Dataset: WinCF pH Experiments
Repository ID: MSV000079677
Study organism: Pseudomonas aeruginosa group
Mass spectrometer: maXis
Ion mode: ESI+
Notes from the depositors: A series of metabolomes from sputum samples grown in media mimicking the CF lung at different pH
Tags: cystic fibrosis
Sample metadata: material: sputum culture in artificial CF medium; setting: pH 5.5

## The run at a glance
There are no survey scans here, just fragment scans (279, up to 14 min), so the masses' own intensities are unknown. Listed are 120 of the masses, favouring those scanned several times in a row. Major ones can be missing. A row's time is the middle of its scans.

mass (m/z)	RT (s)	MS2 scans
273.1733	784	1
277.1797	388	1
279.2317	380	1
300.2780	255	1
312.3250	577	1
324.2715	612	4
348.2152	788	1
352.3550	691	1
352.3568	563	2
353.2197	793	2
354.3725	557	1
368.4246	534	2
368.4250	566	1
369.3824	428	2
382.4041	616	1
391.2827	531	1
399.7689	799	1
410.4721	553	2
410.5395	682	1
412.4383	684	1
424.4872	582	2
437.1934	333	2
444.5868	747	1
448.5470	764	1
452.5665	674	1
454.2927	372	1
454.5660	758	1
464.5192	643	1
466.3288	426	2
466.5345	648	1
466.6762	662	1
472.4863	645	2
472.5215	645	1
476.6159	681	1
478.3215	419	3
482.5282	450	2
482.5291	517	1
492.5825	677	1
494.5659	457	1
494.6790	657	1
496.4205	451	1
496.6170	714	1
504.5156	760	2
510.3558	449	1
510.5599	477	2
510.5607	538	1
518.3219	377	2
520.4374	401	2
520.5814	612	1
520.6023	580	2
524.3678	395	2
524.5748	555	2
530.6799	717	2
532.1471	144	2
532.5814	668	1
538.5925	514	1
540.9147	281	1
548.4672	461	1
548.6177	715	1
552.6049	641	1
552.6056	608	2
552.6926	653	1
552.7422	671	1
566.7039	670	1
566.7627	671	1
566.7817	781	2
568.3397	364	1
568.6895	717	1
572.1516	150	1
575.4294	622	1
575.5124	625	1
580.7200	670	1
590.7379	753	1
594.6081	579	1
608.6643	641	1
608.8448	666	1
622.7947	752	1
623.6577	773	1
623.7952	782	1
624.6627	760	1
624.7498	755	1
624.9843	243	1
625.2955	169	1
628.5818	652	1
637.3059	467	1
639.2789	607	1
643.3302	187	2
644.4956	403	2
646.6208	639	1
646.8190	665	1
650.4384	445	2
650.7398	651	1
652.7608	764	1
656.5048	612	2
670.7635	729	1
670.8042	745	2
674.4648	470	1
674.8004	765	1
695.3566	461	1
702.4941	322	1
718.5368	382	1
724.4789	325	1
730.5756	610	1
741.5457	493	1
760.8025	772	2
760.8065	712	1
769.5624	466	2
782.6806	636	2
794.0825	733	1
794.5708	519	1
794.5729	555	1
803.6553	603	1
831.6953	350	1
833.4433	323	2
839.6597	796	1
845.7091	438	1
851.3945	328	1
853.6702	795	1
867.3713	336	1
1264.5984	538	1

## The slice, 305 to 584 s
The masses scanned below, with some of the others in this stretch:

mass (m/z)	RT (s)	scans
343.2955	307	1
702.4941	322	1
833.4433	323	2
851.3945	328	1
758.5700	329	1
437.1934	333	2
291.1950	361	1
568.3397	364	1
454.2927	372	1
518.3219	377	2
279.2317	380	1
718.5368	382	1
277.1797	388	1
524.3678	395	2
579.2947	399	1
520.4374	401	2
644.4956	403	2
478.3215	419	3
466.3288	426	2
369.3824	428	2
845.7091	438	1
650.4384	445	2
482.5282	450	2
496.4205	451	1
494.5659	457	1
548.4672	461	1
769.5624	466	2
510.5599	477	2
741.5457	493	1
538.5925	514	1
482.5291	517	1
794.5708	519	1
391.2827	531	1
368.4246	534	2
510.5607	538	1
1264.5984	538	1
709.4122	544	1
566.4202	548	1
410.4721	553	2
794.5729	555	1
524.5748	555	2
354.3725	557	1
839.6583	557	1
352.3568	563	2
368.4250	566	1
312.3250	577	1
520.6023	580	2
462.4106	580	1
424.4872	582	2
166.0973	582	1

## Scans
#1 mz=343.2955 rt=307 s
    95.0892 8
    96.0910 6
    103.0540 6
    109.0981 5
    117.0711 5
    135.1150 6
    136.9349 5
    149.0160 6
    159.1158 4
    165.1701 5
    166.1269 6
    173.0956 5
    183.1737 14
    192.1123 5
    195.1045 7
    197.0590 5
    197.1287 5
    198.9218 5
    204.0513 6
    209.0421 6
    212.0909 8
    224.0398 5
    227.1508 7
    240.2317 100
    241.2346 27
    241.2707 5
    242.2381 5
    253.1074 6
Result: Ion formula C19H39N2O3+; adduct and structure open. Likely class: Carboxylic acids and derivatives.
Peak assignments: 240.2317 C15H30NO+ | 183.1737 C12H23O+ | 173.0956 C12H13O+ | 159.1158 C12H15+ | 103.0540 C8H7+

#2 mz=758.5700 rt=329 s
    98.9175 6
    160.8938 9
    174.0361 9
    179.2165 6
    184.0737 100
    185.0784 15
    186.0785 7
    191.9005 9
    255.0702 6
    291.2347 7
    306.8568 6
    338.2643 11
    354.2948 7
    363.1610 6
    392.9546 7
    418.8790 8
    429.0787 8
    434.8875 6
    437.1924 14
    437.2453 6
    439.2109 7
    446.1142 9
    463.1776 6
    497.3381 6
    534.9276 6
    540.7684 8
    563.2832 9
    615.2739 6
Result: Lipid: PC 34:2 (C42H80NO8P, [M+H]+).
Peak assignments: 497.3381 C28H50O5P+ | 184.0737 C5H15NO4P+

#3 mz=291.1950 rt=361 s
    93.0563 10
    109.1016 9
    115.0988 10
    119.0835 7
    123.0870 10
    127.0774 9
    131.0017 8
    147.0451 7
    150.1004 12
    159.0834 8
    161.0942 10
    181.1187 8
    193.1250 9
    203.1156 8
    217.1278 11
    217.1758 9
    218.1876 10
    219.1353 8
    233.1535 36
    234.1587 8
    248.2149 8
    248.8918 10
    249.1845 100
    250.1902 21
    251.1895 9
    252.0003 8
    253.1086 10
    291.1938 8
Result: Ion formula C18H27O3+; adduct and structure open.
Peak assignments: 291.1938 precursor | 249.1845 C16H25O2+ loss of C2H2O | 233.1535 C15H21O2+ loss of C3H6O | 109.1016 C8H13+

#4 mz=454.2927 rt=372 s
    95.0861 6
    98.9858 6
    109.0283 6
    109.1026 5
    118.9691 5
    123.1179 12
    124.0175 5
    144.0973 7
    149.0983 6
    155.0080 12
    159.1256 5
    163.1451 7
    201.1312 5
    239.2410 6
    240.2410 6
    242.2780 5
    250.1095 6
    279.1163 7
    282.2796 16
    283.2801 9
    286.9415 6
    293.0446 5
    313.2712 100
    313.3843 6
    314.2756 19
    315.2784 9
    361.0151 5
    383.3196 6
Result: lysophosphatidylethanolamine; LPE 16:0; C21H44NO7P; [M+H]+.
Peak assignments: 282.2796 C18H36NO+ | 109.0283 C6H5O2+ | 95.0861 C7H11+

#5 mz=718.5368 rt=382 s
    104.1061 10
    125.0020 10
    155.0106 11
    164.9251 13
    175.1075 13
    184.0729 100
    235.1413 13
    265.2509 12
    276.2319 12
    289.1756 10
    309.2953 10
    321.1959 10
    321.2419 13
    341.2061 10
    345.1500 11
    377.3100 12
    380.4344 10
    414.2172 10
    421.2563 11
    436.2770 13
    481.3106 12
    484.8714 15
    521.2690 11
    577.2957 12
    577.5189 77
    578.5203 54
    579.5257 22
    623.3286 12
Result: Ion formula C39H77NO8P+; adduct and structure open. Likely class: Glycerophospholipids.
Peak assignments: 577.5189 C37H69O4+ | 341.2061 C15H34O6P+ | 321.2419 C20H33O3+ | 276.2319 C18H30NO+ | 265.2509 C18H33O+ | 184.0729 C5H15NO4P+ | 155.0106 C3H8O5P+ | 104.1061 C5H14NO+

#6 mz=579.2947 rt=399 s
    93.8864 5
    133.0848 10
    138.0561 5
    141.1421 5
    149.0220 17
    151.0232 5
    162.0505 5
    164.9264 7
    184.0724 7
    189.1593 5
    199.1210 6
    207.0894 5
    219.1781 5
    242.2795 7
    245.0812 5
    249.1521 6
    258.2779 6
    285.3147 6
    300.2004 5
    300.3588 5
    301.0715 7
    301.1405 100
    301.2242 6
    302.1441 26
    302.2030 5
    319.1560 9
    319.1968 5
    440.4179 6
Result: Ion formula probably C32H44NaO8+. A better scan would help confirm this.
Peak assignments: 301.1405 C16H22NaO4+ | 301.0715 C16H13O6+ | 245.0812 C14H13O4+ | 151.0232 C4H7O6+

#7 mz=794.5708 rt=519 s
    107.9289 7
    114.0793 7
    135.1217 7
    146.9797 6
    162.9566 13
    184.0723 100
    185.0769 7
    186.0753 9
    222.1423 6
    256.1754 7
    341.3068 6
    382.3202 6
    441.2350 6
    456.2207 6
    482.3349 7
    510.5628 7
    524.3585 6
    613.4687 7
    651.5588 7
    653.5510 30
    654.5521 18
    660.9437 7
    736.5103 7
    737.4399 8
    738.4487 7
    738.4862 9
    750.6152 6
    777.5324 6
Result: Ion formula C45H81NO8P+; adduct and structure open. Likely class: Glycerophospholipids.
Peak assignments: 653.5510 C43H73O4+ | 510.5628 C34H72NO+ | 184.0723 C5H15NO4P+

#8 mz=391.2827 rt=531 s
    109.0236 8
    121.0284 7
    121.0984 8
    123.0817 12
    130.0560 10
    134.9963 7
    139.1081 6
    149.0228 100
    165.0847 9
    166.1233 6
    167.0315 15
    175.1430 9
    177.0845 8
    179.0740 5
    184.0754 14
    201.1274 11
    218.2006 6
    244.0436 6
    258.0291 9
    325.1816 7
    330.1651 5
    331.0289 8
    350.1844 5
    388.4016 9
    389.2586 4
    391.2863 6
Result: C24H39O4+; most likely C24H38O4 as [M+H]+. No structure assigned. Likely class: Benzene and substituted derivatives.
Chance of each structure for C24H38O4 [M+H]+: Dioctyl Phthalate, CCCCCCCCOC(=O)c1ccccc1C(=O)OCCCCCCCC: 4% | 2-hexadecoxycarbonylbenzoic acid, CCCCCCCCCCCCCCCCOC(=O)c1ccccc1C(=O)O: 3% | 2-O-octan-3-yl 1-O-octyl benzene-1,2-dicarboxylate, CCCCCCCCOC(=O)c1ccccc1C(=O)OC(CC)CCCCC: 3% | something else: 90%
Peak assignments: 391.2863 precursor | 201.1274 C14H17O+ | 149.0228 C8H5O3+ | 121.0284 C7H5O2+

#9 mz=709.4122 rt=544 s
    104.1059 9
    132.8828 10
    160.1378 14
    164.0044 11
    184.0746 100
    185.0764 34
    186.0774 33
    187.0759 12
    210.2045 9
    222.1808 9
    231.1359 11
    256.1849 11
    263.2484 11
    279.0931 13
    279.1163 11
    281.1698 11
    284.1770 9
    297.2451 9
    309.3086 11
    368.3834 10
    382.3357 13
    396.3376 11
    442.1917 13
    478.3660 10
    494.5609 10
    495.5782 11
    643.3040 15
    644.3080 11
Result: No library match. No formula scored well. By mass alone: 104.1059 C5H14NO+.

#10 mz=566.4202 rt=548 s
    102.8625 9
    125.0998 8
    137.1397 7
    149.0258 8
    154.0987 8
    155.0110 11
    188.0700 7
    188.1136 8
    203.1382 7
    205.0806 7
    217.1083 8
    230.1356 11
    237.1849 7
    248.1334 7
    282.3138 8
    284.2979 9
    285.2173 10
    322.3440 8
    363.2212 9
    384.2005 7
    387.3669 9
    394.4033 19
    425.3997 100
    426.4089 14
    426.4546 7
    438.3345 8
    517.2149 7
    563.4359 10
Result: Fragments are those of a lysophosphatidylethanolamine. Mass fits LPE 24:0, C29H60NO7P, as [M+H]+.
Peak assignments: 438.3345 C22H49NO5P+ | 425.3997 C27H53O3+ | 394.4033 C26H52NO+ | 282.3138 C19H40N+ | 237.1849 C15H25O2+ | 188.0700 C11H10NO2+ | 155.0110 C3H8O5P+

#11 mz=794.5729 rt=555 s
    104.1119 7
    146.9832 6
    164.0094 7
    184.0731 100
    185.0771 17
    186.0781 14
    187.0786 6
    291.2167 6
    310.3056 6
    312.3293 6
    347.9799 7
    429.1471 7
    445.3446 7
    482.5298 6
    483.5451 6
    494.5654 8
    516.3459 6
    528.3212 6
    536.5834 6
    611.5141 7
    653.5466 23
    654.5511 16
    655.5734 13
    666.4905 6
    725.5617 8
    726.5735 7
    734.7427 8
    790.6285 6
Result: Ion formula probably C45H81NO8P+. Likely class: Glycerophospholipids.
Peak assignments: 516.3459 C27H51NO6P+ | 494.5654 C34H72N+ | 482.5298 C32H68NO+ | 445.3446 C25H50O4P+ | 291.2167 C15H31O5+ | 184.0731 C5H15NO4P+ | 164.0094 C4H7NO4P+ | 146.9832 C4H4O4P+

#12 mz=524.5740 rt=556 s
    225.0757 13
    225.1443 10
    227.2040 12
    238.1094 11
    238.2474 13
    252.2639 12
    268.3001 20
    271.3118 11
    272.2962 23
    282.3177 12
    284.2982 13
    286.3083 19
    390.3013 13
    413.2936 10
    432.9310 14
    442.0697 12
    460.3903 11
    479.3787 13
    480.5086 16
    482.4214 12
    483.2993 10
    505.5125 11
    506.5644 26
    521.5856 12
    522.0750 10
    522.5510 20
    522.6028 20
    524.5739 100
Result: Ion formula probably C35H74NO+. A better scan would help confirm this. Some main peaks are unassigned, so the spectrum may be mixed.

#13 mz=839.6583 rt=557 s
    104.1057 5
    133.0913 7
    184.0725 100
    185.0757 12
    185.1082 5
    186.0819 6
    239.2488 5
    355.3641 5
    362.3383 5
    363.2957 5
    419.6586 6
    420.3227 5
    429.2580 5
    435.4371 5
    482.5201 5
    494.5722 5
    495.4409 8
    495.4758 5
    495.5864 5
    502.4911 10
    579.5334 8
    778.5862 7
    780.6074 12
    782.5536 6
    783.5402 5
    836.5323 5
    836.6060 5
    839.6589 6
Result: A weak lead: PC O-40:5, C48H88NO7P, [M+NH4]+. A better scan would help confirm this.
Peak assignments: 839.6589 precursor | 495.4758 C32H63O3+ | 420.3227 C22H47NO4P+ | 239.2488 C15H31N2+ | 184.0725 C5H15NO4P+

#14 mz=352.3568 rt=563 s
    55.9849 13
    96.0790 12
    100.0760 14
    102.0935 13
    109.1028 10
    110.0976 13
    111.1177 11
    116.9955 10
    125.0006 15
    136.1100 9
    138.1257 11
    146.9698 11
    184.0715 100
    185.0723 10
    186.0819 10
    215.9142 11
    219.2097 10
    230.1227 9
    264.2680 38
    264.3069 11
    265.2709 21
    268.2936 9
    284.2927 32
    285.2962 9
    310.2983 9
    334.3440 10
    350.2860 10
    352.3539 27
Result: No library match. No formula scored well. Losses from the precursor: C5H8 to 284.2927. By mass alone: 111.1177 C8H15+, 100.0760 C5H10NO+.

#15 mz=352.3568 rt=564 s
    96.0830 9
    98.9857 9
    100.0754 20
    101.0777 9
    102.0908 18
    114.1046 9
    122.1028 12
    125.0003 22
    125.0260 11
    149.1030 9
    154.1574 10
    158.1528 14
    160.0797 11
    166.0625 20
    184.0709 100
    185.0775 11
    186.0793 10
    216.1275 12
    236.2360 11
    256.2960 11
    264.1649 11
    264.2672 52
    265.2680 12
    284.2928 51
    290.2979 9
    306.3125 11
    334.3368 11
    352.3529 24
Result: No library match. No formula scored well. Losses from the precursor: C5H8 to 284.2928.

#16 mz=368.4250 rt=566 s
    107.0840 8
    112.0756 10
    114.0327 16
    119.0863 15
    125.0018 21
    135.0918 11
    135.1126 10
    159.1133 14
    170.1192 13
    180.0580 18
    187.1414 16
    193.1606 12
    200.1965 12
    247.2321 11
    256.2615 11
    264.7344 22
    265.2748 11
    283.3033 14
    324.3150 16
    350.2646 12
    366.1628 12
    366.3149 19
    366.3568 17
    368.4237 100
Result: Ion formula probably C25H54N+. Some main peaks are unassigned, so the spectrum may be mixed.

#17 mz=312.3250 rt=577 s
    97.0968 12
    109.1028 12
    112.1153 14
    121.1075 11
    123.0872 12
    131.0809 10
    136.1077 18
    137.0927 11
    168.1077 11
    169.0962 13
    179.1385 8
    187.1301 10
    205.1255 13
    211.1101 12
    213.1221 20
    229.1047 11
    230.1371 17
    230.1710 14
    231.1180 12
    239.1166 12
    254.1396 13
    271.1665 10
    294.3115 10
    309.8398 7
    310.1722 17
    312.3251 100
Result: Ion formula probably C20H42NO+. A better scan would help confirm this. Some main peaks are unassigned, so the spectrum may be mixed.

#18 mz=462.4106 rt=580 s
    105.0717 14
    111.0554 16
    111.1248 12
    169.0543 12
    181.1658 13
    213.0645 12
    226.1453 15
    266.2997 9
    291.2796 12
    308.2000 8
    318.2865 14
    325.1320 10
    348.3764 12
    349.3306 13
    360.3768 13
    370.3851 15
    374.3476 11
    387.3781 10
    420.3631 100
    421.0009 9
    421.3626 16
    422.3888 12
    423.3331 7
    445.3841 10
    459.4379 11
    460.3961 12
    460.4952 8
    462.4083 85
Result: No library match. Candidate ion formulas, none certain: C33H52N+ 0.24. Losses from the precursor: NH3 to 445.3841, C3H6 to 420.3631, C2H5NO2 to 387.3781. By mass alone: 111.0554 C5H7N2O+.

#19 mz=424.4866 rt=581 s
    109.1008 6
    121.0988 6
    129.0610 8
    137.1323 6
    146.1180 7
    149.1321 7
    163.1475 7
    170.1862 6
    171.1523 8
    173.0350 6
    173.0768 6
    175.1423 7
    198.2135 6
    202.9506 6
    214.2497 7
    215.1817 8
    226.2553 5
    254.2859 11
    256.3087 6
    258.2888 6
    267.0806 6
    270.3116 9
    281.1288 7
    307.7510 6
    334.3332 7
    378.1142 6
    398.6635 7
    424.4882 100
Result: Ion formula probably C29H62N+. A better scan would help confirm this.

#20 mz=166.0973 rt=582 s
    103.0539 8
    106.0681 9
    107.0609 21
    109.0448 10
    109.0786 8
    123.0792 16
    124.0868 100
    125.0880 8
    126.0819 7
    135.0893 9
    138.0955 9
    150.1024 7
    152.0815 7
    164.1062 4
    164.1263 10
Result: C8H12N3O+; most likely C8H11N3O as [M+H]+. No structure assigned.
Chance of each structure for C8H11N3O [M+H]+: N-(4,6-dimethylpyrimidin-2-yl)acetamide, CC(=O)Nc1nc(C)cc(C)n1: 18% | something else: 82%
Peak assignments: 152.0815 C7H10N3O+ loss of CH2 | 124.0868 C6H10N3+ loss of C2H2O | 123.0792 C6H9N3+• | 107.0609 C6H7N2+ loss of C2H5NO

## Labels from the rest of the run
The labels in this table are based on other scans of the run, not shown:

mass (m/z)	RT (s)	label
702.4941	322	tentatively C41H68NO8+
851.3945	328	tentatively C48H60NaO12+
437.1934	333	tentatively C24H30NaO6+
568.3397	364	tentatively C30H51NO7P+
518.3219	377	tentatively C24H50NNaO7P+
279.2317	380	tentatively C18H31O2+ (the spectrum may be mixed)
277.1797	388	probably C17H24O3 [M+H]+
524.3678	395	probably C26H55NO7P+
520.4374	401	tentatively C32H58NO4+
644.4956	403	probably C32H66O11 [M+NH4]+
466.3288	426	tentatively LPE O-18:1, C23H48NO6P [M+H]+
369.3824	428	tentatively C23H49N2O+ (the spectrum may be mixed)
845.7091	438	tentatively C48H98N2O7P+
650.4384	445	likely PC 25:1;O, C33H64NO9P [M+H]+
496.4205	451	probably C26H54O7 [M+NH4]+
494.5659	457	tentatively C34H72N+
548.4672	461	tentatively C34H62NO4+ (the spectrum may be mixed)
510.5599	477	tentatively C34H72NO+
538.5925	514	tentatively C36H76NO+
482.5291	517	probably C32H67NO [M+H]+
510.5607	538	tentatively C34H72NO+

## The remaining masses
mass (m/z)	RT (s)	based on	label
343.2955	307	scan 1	C19H39N2O3+
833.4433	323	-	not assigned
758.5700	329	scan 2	PC 34:2, C42H80NO8P [M+H]+
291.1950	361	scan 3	C18H27O3+
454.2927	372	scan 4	LPE 16:0, C21H44NO7P [M+H]+
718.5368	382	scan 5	C39H77NO8P+
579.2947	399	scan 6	tentatively C32H44NaO8+
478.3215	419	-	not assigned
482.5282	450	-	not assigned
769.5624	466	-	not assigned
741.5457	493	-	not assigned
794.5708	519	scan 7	C45H81NO8P+
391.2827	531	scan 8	probably C24H38O4 [M+H]+
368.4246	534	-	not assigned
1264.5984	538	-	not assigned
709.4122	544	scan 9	not assigned
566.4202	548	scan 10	LPE 24:0, C29H60NO7P [M+H]+
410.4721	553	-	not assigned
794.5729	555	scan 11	tentatively C45H81NO8P+
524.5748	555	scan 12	tentatively C35H74NO+ (the spectrum may be mixed)
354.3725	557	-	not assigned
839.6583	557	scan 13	tentatively PC O-40:5, C48H88NO7P [M+NH4]+
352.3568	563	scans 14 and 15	not assigned
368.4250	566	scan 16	tentatively C25H54N+ (the spectrum may be mixed)
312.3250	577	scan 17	tentatively C20H42NO+ (the spectrum may be mixed)
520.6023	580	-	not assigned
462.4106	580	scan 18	not assigned
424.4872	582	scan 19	tentatively C29H62N+
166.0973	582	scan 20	probably C8H11N3O [M+H]+